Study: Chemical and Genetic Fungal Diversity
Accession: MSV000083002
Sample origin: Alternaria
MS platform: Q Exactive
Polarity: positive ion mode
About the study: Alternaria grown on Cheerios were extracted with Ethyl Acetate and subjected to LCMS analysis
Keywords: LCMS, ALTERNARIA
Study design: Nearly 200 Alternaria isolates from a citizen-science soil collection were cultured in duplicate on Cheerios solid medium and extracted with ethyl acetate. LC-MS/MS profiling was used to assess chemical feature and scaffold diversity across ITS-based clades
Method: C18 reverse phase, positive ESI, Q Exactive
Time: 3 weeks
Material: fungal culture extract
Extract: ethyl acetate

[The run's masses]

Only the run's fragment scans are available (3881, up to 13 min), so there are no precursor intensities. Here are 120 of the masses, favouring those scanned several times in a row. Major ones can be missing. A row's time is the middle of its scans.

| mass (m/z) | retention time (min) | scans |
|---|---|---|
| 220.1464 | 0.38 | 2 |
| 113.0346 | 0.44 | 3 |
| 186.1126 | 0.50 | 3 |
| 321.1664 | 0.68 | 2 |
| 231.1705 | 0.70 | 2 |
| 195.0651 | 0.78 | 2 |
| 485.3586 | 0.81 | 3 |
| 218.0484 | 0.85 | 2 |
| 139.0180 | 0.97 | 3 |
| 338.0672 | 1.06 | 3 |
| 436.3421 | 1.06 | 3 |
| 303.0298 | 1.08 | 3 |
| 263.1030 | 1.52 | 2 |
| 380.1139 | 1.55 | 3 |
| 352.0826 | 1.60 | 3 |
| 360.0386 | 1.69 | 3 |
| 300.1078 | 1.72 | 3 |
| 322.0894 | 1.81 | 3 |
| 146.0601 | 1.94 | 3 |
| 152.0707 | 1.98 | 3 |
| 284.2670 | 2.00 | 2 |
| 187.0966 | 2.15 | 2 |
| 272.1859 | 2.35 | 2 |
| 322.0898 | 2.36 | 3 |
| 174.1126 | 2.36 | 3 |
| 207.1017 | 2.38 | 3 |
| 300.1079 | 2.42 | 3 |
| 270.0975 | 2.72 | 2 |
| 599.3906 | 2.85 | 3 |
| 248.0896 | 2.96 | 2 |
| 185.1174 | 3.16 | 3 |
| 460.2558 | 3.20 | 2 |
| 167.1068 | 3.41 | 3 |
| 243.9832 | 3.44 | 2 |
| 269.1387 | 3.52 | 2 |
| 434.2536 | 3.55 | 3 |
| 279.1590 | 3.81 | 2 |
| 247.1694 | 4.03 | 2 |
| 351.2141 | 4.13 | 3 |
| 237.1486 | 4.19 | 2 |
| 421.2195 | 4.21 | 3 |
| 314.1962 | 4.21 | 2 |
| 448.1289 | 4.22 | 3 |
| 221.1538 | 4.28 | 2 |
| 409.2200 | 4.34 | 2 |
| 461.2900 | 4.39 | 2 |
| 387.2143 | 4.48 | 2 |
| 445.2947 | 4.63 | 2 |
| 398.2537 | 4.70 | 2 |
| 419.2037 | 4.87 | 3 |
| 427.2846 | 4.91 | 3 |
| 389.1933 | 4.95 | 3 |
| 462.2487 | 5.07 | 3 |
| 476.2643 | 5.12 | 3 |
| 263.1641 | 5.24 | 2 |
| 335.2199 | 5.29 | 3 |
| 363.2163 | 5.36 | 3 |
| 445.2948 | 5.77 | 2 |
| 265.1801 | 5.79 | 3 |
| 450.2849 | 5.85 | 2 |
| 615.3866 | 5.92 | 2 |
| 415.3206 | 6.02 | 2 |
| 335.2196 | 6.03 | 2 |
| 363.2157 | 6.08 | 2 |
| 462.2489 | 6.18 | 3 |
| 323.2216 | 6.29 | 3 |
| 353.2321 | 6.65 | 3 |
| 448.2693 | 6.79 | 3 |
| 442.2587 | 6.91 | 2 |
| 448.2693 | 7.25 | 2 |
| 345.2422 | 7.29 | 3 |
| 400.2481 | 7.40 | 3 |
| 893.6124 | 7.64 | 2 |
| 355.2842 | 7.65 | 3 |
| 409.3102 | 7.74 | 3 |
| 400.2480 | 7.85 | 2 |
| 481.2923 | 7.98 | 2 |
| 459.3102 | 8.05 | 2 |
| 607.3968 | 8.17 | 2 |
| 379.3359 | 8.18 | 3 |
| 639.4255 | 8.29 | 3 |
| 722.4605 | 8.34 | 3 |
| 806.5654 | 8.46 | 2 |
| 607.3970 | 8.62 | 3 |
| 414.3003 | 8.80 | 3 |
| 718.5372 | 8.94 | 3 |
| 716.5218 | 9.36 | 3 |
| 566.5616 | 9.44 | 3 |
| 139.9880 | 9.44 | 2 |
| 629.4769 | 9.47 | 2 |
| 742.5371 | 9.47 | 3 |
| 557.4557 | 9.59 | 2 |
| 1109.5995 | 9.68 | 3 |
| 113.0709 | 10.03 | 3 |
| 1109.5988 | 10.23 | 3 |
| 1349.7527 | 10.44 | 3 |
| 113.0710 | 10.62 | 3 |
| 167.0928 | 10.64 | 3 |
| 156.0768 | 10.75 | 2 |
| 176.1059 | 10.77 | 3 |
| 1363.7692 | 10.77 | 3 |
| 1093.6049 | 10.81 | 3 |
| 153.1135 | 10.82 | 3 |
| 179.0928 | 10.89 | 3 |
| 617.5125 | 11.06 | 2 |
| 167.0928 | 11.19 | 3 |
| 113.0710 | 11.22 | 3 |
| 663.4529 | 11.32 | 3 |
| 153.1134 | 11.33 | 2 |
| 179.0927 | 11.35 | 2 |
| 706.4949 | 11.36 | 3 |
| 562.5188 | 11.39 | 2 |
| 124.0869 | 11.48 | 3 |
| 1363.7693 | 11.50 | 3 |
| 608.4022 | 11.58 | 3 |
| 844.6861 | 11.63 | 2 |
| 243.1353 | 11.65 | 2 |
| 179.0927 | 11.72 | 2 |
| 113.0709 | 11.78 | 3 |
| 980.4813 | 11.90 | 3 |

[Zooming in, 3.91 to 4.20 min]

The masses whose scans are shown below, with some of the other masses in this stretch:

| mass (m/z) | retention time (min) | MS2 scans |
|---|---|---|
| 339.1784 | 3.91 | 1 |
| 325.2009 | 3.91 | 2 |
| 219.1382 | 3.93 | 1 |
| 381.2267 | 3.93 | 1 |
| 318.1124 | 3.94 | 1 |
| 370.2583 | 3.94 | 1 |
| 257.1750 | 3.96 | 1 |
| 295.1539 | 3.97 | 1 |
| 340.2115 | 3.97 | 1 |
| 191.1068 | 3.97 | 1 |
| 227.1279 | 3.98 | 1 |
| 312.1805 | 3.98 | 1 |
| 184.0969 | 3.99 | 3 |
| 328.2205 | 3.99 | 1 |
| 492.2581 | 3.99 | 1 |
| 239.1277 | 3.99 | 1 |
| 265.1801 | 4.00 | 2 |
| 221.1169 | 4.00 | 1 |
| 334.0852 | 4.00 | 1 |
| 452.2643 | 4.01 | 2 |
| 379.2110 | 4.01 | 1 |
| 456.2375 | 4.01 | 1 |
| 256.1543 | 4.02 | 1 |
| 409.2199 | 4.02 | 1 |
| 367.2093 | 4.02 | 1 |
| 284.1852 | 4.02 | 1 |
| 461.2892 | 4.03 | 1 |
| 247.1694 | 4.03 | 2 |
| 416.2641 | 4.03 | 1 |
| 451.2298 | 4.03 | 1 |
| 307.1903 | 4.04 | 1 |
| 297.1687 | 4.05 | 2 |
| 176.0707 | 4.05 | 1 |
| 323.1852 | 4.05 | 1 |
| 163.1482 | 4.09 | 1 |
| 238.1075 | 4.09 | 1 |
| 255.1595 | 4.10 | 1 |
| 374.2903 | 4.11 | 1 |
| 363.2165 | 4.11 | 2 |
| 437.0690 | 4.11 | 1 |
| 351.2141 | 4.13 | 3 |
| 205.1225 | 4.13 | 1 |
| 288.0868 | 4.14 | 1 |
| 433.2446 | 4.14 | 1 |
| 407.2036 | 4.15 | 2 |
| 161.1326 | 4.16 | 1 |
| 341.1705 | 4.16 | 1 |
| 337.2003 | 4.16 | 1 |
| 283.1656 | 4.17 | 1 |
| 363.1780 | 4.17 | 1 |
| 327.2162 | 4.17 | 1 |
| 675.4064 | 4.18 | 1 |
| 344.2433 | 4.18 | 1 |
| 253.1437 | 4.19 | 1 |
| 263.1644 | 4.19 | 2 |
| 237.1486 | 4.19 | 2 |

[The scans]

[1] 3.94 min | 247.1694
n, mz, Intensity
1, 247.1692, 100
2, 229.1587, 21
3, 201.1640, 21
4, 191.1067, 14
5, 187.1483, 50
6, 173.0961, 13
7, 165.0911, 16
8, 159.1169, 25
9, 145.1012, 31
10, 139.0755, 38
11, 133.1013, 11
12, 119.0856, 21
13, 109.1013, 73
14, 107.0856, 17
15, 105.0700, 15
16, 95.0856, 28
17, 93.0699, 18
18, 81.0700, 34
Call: Ion formula C16H23O2+; adduct and structure open.
Fragment ions:
  m/z 81.0700 C6H9+ (C10H14O2 lost)
  m/z 93.0699 C7H9+ (C9H14O2 lost)
  m/z 95.0856 C7H11+ (C9H12O2 lost)
  m/z 105.0700 C8H9+ (C8H14O2 lost)
  m/z 107.0856 C8H11+ (C8H12O2 lost)
  m/z 109.1013 C8H13+ (C8H10O2 lost)
  m/z 119.0856 C9H11+ (C7H12O2 lost)
  m/z 139.0755 C8H11O2+ (C8H12 lost)
  m/z 145.1012 C11H13+ (C5H10O2 lost)
  m/z 159.1169 C12H15+ (C4H8O2 lost)
  m/z 165.0911 C10H13O2+ (C6H10 lost)
  m/z 173.0961 C12H13O+ (C4H10O lost)
  m/z 187.1483 C14H19+ (C2H4O2 lost)
  m/z 191.1067 C12H15O2+ (C4H8 lost)
  m/z 201.1640 C15H21+ (CH2O2 lost)
  m/z 229.1587 C16H21O+ (H2O lost)
  m/z 247.1692 C16H23O2+ (precursor)

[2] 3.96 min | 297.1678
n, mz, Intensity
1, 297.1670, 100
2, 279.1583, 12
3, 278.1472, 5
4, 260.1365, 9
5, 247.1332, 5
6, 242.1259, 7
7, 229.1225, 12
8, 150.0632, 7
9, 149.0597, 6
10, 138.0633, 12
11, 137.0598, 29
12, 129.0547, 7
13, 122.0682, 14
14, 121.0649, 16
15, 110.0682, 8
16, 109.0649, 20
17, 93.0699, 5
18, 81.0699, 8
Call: Best ion formula, uncertain: C14H26NaO5+. A better scan would help confirm this.
Fragment ions:
  m/z 81.0699 C6H9+
  m/z 93.0699 C7H9+
  m/z 109.0649 C7H9O+
  m/z 121.0649 C8H9O+
  m/z 129.0547 C6H9O3+ (C8H17NaO2 lost)
  m/z 137.0598 C8H9O2+
  m/z 149.0597 C9H9O2+
  m/z 297.1670 C14H26NaO5+ (precursor)

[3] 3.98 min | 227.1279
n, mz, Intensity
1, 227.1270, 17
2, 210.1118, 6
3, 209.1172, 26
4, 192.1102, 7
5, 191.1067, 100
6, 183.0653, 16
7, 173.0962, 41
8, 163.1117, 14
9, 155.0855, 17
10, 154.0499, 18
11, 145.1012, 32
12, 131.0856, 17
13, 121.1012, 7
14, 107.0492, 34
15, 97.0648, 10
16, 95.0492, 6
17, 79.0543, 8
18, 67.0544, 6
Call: Ion formula C12H19O4+; adduct and structure open.
Fragment ions:
  m/z 67.0544 C5H7+ (C7H12O4 lost)
  m/z 79.0543 C6H7+ (C6H12O4 lost)
  m/z 95.0492 C6H7O+ (C6H12O3 lost)
  m/z 97.0648 C6H9O+ (C6H10O3 lost)
  m/z 107.0492 C7H7O+ (C5H12O3 lost)
  m/z 131.0856 C10H11+
  m/z 145.1012 C11H13+
  m/z 155.0855 C12H11+
  m/z 163.1117 C11H15O+ (CH2O2 + H2O lost)
  m/z 173.0962 C12H13O+ (3 H2O lost)
  m/z 183.0653 C9H11O4+ (C3H8 lost)
  m/z 191.1067 C12H15O2+ (2 H2O lost)
  m/z 209.1172 C12H17O3+ (H2O lost)
  m/z 227.1270 C12H19O4+ (precursor)

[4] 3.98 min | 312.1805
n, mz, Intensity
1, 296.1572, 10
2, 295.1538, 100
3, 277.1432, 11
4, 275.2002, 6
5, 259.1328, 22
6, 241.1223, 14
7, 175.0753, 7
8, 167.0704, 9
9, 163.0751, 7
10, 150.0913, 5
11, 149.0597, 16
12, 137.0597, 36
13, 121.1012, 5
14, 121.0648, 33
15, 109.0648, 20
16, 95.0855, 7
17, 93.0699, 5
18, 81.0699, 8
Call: Likely formula C16H22O5 ([M+NH4]+, ion C16H26NO5+).
Fragment ions:
  m/z 81.0699 C6H9+
  m/z 93.0699 C7H9+
  m/z 95.0855 C7H11+
  m/z 109.0648 C7H9O+
  m/z 121.0648 C8H9O+ (C8H17NO4 lost)
  m/z 137.0597 C8H9O2+ (C8H17NO3 lost)
  m/z 149.0597 C9H9O2+ (C7H17NO3 lost)
  m/z 150.0913 C9H12NO+ (C7H14O4 lost)
  m/z 163.0751 C10H11O2+ (C6H15NO3 lost)
  m/z 167.0704 C9H11O3+ (C7H15NO2 lost)
  m/z 241.1223 C16H17O2+
  m/z 259.1328 C16H19O3+ (2 H2O + NH3 lost)
  m/z 277.1432 C16H21O4+ (H2O + NH3 lost)
  m/z 295.1538 C16H23O5+ (NH3 lost)

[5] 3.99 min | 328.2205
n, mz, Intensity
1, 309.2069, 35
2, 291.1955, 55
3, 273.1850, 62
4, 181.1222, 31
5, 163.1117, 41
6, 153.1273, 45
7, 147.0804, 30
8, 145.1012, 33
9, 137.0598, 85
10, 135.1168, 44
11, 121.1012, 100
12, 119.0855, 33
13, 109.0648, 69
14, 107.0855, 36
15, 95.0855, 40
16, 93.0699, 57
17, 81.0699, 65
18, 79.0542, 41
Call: Best ion formula, uncertain: C18H31O5+. The selected precursor is its M+1 isotope peak.

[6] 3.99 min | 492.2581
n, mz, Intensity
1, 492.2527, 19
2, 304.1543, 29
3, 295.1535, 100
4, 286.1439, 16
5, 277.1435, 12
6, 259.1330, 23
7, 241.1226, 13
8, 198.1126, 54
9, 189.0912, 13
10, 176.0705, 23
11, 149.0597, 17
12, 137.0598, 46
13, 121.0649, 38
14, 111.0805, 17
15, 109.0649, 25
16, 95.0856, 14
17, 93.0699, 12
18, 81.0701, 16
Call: Best ion formula, uncertain: C26H38NO8+.
Fragment ions:
  m/z 81.0701 C6H9+
  m/z 93.0699 C7H9+
  m/z 95.0856 C7H11+
  m/z 109.0649 C7H9O+
  m/z 111.0805 C7H11O+
  m/z 121.0649 C8H9O+
  m/z 137.0598 C8H9O2+
  m/z 149.0597 C9H9O2+
  m/z 176.0705 C10H10NO2+
  m/z 189.0912 C12H13O2+
  m/z 198.1126 C10H16NO3+
  m/z 241.1226 C16H17O2+
  m/z 259.1330 C16H19O3+
  m/z 277.1435 C16H21O4+
  m/z 286.1439 C17H20NO3+
  m/z 295.1535 C16H23O5+ (C10H15NO3 lost)
  m/z 304.1543 C17H22NO4+ (C9H16O4 lost)

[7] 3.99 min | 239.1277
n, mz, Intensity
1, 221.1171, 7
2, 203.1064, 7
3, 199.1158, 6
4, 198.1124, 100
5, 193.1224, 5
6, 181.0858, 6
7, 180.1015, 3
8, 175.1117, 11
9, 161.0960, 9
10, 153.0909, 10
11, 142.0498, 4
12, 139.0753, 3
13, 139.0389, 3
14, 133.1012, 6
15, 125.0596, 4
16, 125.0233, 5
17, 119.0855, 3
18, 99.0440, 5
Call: Likely formula C13H18O4 ([M+H]+, ion C13H19O4+). Some main peaks are unassigned, so the spectrum may be mixed.

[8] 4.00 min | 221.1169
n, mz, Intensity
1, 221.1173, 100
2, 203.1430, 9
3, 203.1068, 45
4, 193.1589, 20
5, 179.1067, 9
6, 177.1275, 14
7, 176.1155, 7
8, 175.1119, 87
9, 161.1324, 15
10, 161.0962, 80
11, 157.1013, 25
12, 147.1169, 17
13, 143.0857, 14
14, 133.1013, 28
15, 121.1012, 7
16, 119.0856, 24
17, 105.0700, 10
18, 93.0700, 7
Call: Comes out with scan 7, and together they fit one molecule, C13H18O4, as [M+H]+ there and [M+H-H2O]+ here. So this ion is probably C13H17O3+.
Fragment ions:
  m/z 93.0700 C7H9+ (C6H8O3 lost)
  m/z 105.0700 C8H9+ (C5H8O3 lost)
  m/z 119.0856 C9H11+ (C4H6O3 lost)
  m/z 143.0857 C11H11+ (C2H6O3 lost)
  m/z 147.1169 C11H15+ (C2H2O3 lost)
  m/z 157.1013 C12H13+ (CH2O2 + H2O lost)
  m/z 161.0962 C11H13O+ (C2H4O2 lost)
  m/z 175.1119 C12H15O+ (CH2O2 lost)
  m/z 177.1275 C12H17O+ (CO2 lost)
  m/z 179.1067 C11H15O2+ (C2H2O lost)
  m/z 203.1068 C13H15O2+ (H2O lost)
  m/z 221.1173 C13H17O3+ (precursor)

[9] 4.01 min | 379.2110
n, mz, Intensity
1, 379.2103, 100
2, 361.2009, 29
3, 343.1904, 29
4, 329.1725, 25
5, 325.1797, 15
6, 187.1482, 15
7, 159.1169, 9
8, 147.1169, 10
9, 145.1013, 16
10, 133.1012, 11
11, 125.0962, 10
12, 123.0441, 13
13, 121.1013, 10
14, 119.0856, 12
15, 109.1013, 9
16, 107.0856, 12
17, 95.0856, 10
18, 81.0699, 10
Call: Mass differences fit H2O to 361.2009, 2 H2O to 343.1904, 3 H2O to 325.1797. Small ions: 159.1169 C12H15+, 147.1169 C11H15+, 145.1013 C11H13+, 125.0962 C8H13O+, 123.0441 C7H7O2+, 119.0856 C9H11+, 109.1013 C8H13+, 107.0856 C8H11+, 95.0856 C7H11+, 81.0699 C6H9+. No confident formula. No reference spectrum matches.

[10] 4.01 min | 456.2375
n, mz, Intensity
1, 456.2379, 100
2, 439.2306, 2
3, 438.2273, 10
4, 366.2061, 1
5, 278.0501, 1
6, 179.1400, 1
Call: Best ion formula, uncertain: C24H35NNaO6+. Another ion of the same compound would help confirm this.

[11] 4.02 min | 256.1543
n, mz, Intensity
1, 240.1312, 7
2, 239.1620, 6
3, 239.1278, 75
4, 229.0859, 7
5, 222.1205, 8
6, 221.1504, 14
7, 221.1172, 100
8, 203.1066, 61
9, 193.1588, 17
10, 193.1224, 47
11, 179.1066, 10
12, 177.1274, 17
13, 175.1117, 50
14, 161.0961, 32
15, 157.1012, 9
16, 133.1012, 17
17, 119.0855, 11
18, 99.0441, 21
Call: Appears at about the same time as scan 7, and together they fit one molecule, C13H18O4, as [M+H]+ there and [M+NH4]+ here. So this ion is probably C13H22NO4+.
Structure candidates for C13H18O4 [M+NH4]+, most likely first:
  CC12CCC(O)(CC=CC3CC(=O)OC3C1)O2: 6%
  CC12CCC(=O)C(CCC(=O)O)C1CCC2=O: 5%
  none of these: 89%
Fragment ions:
  m/z 99.0441 C5H7O2+ (C8H15NO2 lost)
  m/z 119.0855 C9H11+ (C4H11NO4 lost)
  m/z 157.1012 C12H13+
  m/z 161.0961 C11H13O+
  m/z 175.1117 C12H15O+
  m/z 177.1274 C12H17O+ (CH5NO3 lost)
  m/z 179.1066 C11H15O2+ (C2H7NO2 lost)
  m/z 193.1224 C12H17O2+ (CH5NO2 lost)
  m/z 203.1066 C13H15O2+ (2 H2O + NH3 lost)
  m/z 221.1172 C13H17O3+ (H2O + NH3 lost)
  m/z 239.1278 C13H19O4+ (NH3 lost)

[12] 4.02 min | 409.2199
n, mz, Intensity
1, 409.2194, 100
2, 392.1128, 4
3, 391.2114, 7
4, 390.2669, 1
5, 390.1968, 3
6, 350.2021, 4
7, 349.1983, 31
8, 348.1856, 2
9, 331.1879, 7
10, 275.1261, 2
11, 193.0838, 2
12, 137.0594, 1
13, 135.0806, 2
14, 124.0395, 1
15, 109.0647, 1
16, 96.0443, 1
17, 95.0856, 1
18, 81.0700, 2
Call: Likely formula C20H34O7 ([M+Na]+, ion C20H34NaO7+).
Fragment ions:
  m/z 81.0700 C6H9+
  m/z 95.0856 C7H11+
  m/z 109.0647 C7H9O+
  m/z 135.0806 C9H11O+
  m/z 137.0594 C8H9O2+
  m/z 193.0838 C9H14NaO3+
  m/z 275.1261 C14H20NaO4+ (C6H14O3 lost)
  m/z 331.1879 C18H28NaO4+ (C2H6O3 lost)
  m/z 349.1983 C18H30NaO5+ (C2H4O2 lost)
  m/z 409.2194 C20H34NaO7+ (precursor)

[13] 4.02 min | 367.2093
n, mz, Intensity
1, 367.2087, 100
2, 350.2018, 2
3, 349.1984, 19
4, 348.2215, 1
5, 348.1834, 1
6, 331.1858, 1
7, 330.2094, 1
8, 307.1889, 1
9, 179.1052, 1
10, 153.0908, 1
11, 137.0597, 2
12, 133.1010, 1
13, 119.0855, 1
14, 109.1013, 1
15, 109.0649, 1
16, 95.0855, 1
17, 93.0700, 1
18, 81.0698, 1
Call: Likely formula C18H32O6 ([M+Na]+, ion C18H32NaO6+).
Structure candidates for C18H32O6 [M+Na]+, most likely first:
  delta14-9-PhytoF, CCC(O)C=CC(O)C1CC(O)C(CCCCCCCC(=O)O)O1: 8%
  delta14-10-PhytoF, CCC(O)C=CC1OC(C(O)CCCCCCCC(=O)O)CC1O: 8%
  delta10-13-PhytoF, CCC1OC(C(O)C=CC(O)CCCCCCCC(=O)O)CC1O: 5%
  FA 18:2+4O, CCC(O)C1CC(O)C(C=CC(O)CCCCCCCC(=O)O)O1: 3%
  none of these: 76%
Fragment ions:
  m/z 81.0698 C6H9+
  m/z 93.0700 C7H9+
  m/z 95.0855 C7H11+
  m/z 109.0649 C7H9O+
  m/z 137.0597 C8H9O2+
  m/z 179.1052 C9H16NaO2+ (C9H16O4 lost)
  m/z 349.1984 C18H30NaO5+ (H2O lost)
  m/z 367.2087 C18H32NaO6+ (precursor)

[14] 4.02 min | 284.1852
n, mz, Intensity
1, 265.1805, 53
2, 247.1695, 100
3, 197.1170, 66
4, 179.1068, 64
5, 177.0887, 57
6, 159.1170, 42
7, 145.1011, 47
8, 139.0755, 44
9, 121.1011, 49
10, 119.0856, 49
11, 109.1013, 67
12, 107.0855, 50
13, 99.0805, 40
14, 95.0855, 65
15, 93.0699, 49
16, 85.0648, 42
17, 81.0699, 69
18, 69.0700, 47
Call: Likely formula C15H22O4 ([M+NH4]+, ion C15H26NO4+). A better scan would help confirm this.
Fragment ions:
  m/z 69.0700 C5H9+
  m/z 81.0699 C6H9+
  m/z 85.0648 C5H9O+ (C10H17NO3 lost)
  m/z 93.0699 C7H9+ (C8H17NO4 lost)
  m/z 95.0855 C7H11+ (C8H15NO4 lost)
  m/z 99.0805 C6H11O+ (C9H15NO3 lost)
  m/z 107.0855 C8H11+ (C7H15NO4 lost)
  m/z 109.1013 C8H13+ (C7H13NO4 lost)
  m/z 119.0856 C9H11+ (C6H15NO4 lost)
  m/z 139.0755 C8H11O2+ (C7H15NO2 lost)
  m/z 145.1011 C11H13+
  m/z 159.1170 C12H15+
  m/z 179.1068 C11H15O2+ (C4H11NO2 lost)
  m/z 197.1170 C11H17O3+ (C4H9NO lost)

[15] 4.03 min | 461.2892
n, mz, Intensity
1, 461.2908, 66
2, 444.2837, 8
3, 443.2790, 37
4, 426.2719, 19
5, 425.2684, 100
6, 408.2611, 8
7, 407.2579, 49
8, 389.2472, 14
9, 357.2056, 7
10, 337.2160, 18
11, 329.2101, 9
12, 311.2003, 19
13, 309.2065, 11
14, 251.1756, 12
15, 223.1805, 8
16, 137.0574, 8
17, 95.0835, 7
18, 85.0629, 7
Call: Likely formula C27H40O6 ([M+H]+, ion C27H41O6+).
Fragment ions:
  m/z 309.2065 C18H29O4+ (C9H12O2 lost)
  m/z 311.2003 C21H27O2+ (C6H14O4 lost)
  m/z 329.2101 C21H29O3+ (C6H12O3 lost)
  m/z 357.2056 C22H29O4+ (C5H12O2 lost)
  m/z 389.2472 C27H33O2+
  m/z 407.2579 C27H35O3+ (3 H2O lost)
  m/z 425.2684 C27H37O4+ (2 H2O lost)
  m/z 443.2790 C27H39O5+ (H2O lost)
  m/z 461.2908 C27H41O6+ (precursor)

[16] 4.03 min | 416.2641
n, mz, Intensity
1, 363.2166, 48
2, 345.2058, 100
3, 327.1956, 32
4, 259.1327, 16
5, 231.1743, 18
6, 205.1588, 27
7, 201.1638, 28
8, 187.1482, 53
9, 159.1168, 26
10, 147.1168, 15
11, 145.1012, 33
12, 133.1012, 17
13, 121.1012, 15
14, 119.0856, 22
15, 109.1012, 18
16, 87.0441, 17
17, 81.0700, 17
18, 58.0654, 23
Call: Best ion formula, uncertain: C21H38NO7+.
Fragment ions:
  m/z 81.0700 C6H9+
  m/z 87.0441 C4H7O2+
  m/z 109.1012 C8H13+
  m/z 119.0856 C9H11+
  m/z 145.1012 C11H13+
  m/z 147.1168 C11H15+
  m/z 159.1168 C12H15+
  m/z 187.1482 C14H19+
  m/z 201.1638 C15H21+
  m/z 205.1588 C14H21O+
  m/z 327.1956 C21H27O3+
  m/z 345.2058 C21H29O4+
  m/z 363.2166 C21H31O5+ (2 H2O + NH3 lost)

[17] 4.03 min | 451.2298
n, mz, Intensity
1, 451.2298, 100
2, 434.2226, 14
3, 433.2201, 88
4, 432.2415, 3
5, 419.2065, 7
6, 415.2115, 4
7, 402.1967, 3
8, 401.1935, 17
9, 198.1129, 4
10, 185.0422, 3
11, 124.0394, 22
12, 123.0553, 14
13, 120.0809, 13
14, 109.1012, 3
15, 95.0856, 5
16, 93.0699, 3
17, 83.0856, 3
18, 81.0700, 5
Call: Mass differences fit H2O to 433.2201. Small ions: 124.0394 C6H6NO2+, 123.0553 C6H7N2O+, 120.0809 C8H10N+, 95.0856 C7H11+, 81.0700 C6H9+. Candidate ion formulas, none certain: C20H31N6O6+ 0.40. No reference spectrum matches.

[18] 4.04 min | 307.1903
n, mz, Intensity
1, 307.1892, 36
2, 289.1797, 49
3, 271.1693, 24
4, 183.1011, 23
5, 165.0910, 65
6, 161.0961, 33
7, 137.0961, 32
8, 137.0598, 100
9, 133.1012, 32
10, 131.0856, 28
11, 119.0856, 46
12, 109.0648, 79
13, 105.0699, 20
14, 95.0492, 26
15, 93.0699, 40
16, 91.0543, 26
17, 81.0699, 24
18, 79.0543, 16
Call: Ion formula C18H27O4+; adduct and structure open.
Fragment ions:
  m/z 79.0543 C6H7+
  m/z 81.0699 C6H9+
  m/z 91.0543 C7H7+
  m/z 93.0699 C7H9+
  m/z 95.0492 C6H7O+
  m/z 105.0699 C8H9+
  m/z 109.0648 C7H9O+ (C11H18O3 lost)
  m/z 119.0856 C9H11+ (C9H16O4 lost)
  m/z 131.0856 C10H11+ (C8H16O4 lost)
  m/z 137.0598 C8H9O2+ (C10H18O2 lost)
  m/z 137.0961 C9H13O+ (C9H14O3 lost)
  m/z 161.0961 C11H13O+ (C7H14O3 lost)
  m/z 165.0910 C10H13O2+ (C8H14O2 lost)
  m/z 183.1011 C10H15O3+ (C8H12O lost)
  m/z 271.1693 C18H23O2+ (2 H2O lost)
  m/z 289.1797 C18H25O3+ (H2O lost)
  m/z 307.1892 C18H27O4+ (precursor)

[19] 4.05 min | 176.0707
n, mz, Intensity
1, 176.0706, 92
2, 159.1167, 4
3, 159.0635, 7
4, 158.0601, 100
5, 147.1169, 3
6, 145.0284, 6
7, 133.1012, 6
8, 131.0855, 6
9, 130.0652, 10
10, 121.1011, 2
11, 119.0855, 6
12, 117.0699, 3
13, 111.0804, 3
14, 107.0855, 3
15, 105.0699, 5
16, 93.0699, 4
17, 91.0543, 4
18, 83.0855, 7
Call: Likely formula C10H9NO2 ([M+H]+, ion C10H10NO2+).
Fragment ions:
  m/z 105.0699 C8H9+ (C2HNO2 lost)
  m/z 130.0652 C9H8N+ (CH2O2 lost)
  m/z 145.0284 C9H5O2+ (CH5N lost)
  m/z 158.0601 C10H8NO+ (H2O lost)
  m/z 176.0706 C10H10NO2+ (precursor)

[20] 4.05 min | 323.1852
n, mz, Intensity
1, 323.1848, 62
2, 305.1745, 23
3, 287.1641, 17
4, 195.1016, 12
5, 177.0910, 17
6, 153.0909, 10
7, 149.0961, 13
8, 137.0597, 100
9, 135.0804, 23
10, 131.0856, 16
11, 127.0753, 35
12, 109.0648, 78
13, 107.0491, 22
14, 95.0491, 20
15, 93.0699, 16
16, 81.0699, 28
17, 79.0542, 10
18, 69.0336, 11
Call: Ion formula C18H27O5+; adduct and structure open.
Fragment ions:
  m/z 69.0336 C4H5O+
  m/z 79.0542 C6H7+
  m/z 81.0699 C6H9+
  m/z 93.0699 C7H9+
  m/z 95.0491 C6H7O+
  m/z 107.0491 C7H7O+
  m/z 109.0648 C7H9O+
  m/z 127.0753 C7H11O2+ (C11H16O3 lost)
  m/z 131.0856 C10H11+ (C8H16O5 lost)
  m/z 135.0804 C9H11O+ (C9H16O4 lost)
  m/z 137.0597 C8H9O2+ (C10H18O3 lost)
  m/z 149.0961 C10H13O+ (C8H14O4 lost)
  m/z 153.0909 C9H13O2+ (C9H14O3 lost)
  m/z 177.0910 C11H13O2+ (C7H14O3 lost)
  m/z 195.1016 C11H15O3+ (C7H12O2 lost)
  m/z 287.1641 C18H23O3+ (2 H2O lost)
  m/z 305.1745 C18H25O4+ (H2O lost)
  m/z 323.1848 C18H27O5+ (precursor)

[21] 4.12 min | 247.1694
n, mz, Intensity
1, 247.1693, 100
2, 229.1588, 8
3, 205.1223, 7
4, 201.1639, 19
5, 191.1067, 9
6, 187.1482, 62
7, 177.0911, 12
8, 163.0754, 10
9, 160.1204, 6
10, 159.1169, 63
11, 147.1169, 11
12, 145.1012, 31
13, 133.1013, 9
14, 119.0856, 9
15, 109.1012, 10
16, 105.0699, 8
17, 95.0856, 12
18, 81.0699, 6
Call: Ion formula C16H23O2+; adduct and structure open.
Fragment ions:
  m/z 81.0699 C6H9+ (C10H14O2 lost)
  m/z 95.0856 C7H11+ (C9H12O2 lost)
  m/z 105.0699 C8H9+ (C8H14O2 lost)
  m/z 109.1012 C8H13+ (C8H10O2 lost)
  m/z 119.0856 C9H11+ (C7H12O2 lost)
  m/z 145.1012 C11H13+ (C5H10O2 lost)
  m/z 147.1169 C11H15+ (C5H8O2 lost)
  m/z 159.1169 C12H15+ (C4H8O2 lost)
  m/z 163.0754 C10H11O2+ (C6H12 lost)
  m/z 177.0911 C11H13O2+ (C5H10 lost)
  m/z 187.1482 C14H19+ (C2H4O2 lost)
  m/z 191.1067 C12H15O2+ (C4H8 lost)
  m/z 201.1639 C15H21+ (CH2O2 lost)
  m/z 205.1223 C13H17O2+ (C3H6 lost)
  m/z 229.1588 C16H21O+ (H2O lost)
  m/z 247.1693 C16H23O2+ (precursor)

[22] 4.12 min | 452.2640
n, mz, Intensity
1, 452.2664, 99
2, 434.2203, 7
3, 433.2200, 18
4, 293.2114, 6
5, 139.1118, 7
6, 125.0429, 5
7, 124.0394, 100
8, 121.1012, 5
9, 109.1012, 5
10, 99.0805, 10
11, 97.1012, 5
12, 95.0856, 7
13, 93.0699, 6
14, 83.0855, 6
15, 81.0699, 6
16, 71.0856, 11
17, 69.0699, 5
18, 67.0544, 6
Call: Small ions: 139.1118 C9H15O+, 124.0394 C6H6NO2+, 109.1012 C8H13+, 99.0805 C6H11O+, 97.1012 C7H13+, 95.0856 C7H11+, 93.0699 C7H9+, 83.0855 C6H11+, 81.0699 C6H9+, 71.0856 C5H11+, 67.0544 C5H7+. Candidate ion formulas, none certain: C24H38NO7+ 0.48. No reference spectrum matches.

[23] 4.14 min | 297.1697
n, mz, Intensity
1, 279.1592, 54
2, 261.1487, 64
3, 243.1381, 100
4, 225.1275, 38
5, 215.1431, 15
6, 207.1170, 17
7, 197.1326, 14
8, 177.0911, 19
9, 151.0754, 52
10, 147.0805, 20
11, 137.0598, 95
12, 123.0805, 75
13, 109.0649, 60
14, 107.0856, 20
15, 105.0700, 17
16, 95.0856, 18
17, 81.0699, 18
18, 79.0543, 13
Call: Ion formula C16H25O5+; adduct and structure open.
Fragment ions:
  m/z 79.0543 C6H7+
  m/z 81.0699 C6H9+
  m/z 95.0856 C7H11+
  m/z 105.0700 C8H9+ (C8H16O5 lost)
  m/z 107.0856 C8H11+ (C8H14O5 lost)
  m/z 109.0649 C7H9O+ (C9H16O4 lost)
  m/z 123.0805 C8H11O+ (C8H14O4 lost)
  m/z 137.0598 C8H9O2+ (C8H16O3 lost)
  m/z 147.0805 C10H11O+ (C6H14O4 lost)
  m/z 151.0754 C9H11O2+ (C7H14O3 lost)
  m/z 177.0911 C11H13O2+ (C5H12O3 lost)
  m/z 197.1326 C15H17+
  m/z 207.1170 C16H15+
  m/z 215.1431 C15H19O+
  m/z 225.1275 C16H17O+
  m/z 243.1381 C16H19O2+ (3 H2O lost)
  m/z 261.1487 C16H21O3+ (2 H2O lost)
  m/z 279.1592 C16H23O4+ (H2O lost)

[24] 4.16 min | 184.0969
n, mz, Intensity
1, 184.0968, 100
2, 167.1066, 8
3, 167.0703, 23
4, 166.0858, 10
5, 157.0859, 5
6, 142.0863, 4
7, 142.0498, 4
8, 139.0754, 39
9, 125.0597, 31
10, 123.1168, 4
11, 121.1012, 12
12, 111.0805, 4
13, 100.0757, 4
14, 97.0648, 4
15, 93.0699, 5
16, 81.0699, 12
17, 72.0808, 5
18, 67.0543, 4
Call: Ion formula C9H14NO3+; adduct and structure open.
Fragment ions:
  m/z 67.0543 C5H7+ (C4H7NO3 lost)
  m/z 72.0808 C4H10N+ (C5H4O3 lost)
  m/z 81.0699 C6H9+ (C3H5NO3 lost)
  m/z 93.0699 C7H9+ (C2H5NO3 lost)
  m/z 97.0648 C6H9O+ (C3H5NO2 lost)
  m/z 100.0757 C5H10NO+ (C4H4O2 lost)
  m/z 111.0805 C7H11O+ (C2H3NO2 lost)
  m/z 125.0597 C7H9O2+ (C2H5NO lost)
  m/z 139.0754 C8H11O2+ (CH3NO lost)
  m/z 142.0498 C6H8NO3+ (C3H6 lost)
  m/z 142.0863 C7H12NO2+ (C2H2O lost)
  m/z 157.0859 C8H13O3+ (HCN lost)
  m/z 166.0858 C9H12NO2+ (H2O lost)
  m/z 167.0703 C9H11O3+ (NH3 lost)
  m/z 184.0968 C9H14NO3+ (precursor)

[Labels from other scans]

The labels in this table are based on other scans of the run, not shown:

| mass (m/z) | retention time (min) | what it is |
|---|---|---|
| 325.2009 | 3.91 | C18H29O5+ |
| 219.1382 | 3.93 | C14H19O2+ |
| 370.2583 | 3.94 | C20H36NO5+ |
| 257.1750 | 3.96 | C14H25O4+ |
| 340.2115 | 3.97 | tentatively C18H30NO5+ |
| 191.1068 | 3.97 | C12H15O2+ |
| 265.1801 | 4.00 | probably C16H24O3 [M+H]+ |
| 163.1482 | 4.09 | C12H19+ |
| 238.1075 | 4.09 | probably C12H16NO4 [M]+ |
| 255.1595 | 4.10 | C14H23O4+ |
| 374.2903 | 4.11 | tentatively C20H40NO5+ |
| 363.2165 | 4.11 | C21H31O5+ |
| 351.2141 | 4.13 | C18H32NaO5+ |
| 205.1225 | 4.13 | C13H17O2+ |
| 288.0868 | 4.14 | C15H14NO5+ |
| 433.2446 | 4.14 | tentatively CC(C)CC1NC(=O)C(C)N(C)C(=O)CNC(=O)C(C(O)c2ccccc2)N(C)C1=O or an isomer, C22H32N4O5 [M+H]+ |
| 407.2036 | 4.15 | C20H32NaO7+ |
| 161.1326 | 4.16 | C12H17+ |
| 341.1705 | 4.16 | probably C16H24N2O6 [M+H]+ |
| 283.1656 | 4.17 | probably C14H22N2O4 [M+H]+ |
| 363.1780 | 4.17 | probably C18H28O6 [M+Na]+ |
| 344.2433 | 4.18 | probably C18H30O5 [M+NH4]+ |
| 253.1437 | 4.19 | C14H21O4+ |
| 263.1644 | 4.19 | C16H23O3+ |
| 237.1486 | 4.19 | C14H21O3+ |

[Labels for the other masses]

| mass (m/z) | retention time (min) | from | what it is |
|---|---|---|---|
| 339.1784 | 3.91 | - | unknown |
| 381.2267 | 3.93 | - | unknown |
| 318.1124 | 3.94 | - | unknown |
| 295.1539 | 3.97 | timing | probably [M+H]+ of the molecule that gives 312.1805 (C16H22O5) |
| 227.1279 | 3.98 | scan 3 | C12H19O4+ |
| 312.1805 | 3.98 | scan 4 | probably C16H22O5 [M+NH4]+ |
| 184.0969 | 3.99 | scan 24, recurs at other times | C9H14NO3+ (perhaps background, or a peak's tail) |
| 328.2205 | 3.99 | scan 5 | perhaps an isotope peak of C18H31O5+ |
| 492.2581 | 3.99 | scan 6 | tentatively C26H38NO8+ |
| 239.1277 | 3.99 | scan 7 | probably C13H18O4 [M+H]+ (the spectrum may be mixed) |
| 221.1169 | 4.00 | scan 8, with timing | probably [M+H-H2O]+ of the molecule that gives 239.1277 (C13H18O4) |
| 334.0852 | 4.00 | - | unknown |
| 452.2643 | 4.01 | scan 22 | unknown |
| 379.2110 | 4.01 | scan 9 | unknown |
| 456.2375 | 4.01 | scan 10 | tentatively C24H35NNaO6+ |
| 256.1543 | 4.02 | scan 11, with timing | probably [M+NH4]+ of the molecule that gives 239.1277 (C13H18O4) |
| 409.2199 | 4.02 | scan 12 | probably C20H34O7 [M+Na]+ |
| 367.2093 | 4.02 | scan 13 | probably C18H32O6 [M+Na]+ |
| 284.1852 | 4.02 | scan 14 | probably C15H22O4 [M+NH4]+ |
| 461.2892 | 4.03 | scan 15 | probably C27H40O6 [M+H]+ |
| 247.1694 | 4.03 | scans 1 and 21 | C16H23O2+ |
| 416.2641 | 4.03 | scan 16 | tentatively C21H38NO7+ |
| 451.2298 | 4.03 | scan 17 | unknown |
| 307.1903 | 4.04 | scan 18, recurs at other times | C18H27O4+ (perhaps background, or a peak's tail) |
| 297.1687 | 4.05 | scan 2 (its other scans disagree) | tentatively C14H26NaO5+ |
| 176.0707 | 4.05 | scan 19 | probably C10H9NO2 [M+H]+ |
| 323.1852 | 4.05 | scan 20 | C18H27O5+ |
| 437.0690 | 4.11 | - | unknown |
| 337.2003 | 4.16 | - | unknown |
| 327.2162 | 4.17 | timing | probably [M+H]+ of the molecule that gives 344.2433 (C18H30O5) |
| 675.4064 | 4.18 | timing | probably [2M+Na]+ of the molecule that gives 344.2433 (C18H30O5) |

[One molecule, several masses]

- At 3.98 min, 2 masses probably come from one molecule, C16H22O5: 312.1805 [M+NH4]+ and 295.1539 [M+H]+.
- At 3.99 min, 3 masses probably come from one molecule, C13H18O4: 239.1277 [M+H]+, 256.1543 [M+NH4]+ and 221.1169 [M+H-H2O]+.
- At 4.18 min, 3 masses probably come from one molecule, C18H30O5: 344.2433 [M+NH4]+, 327.2162 [M+H]+ and 675.4064 [2M+Na]+.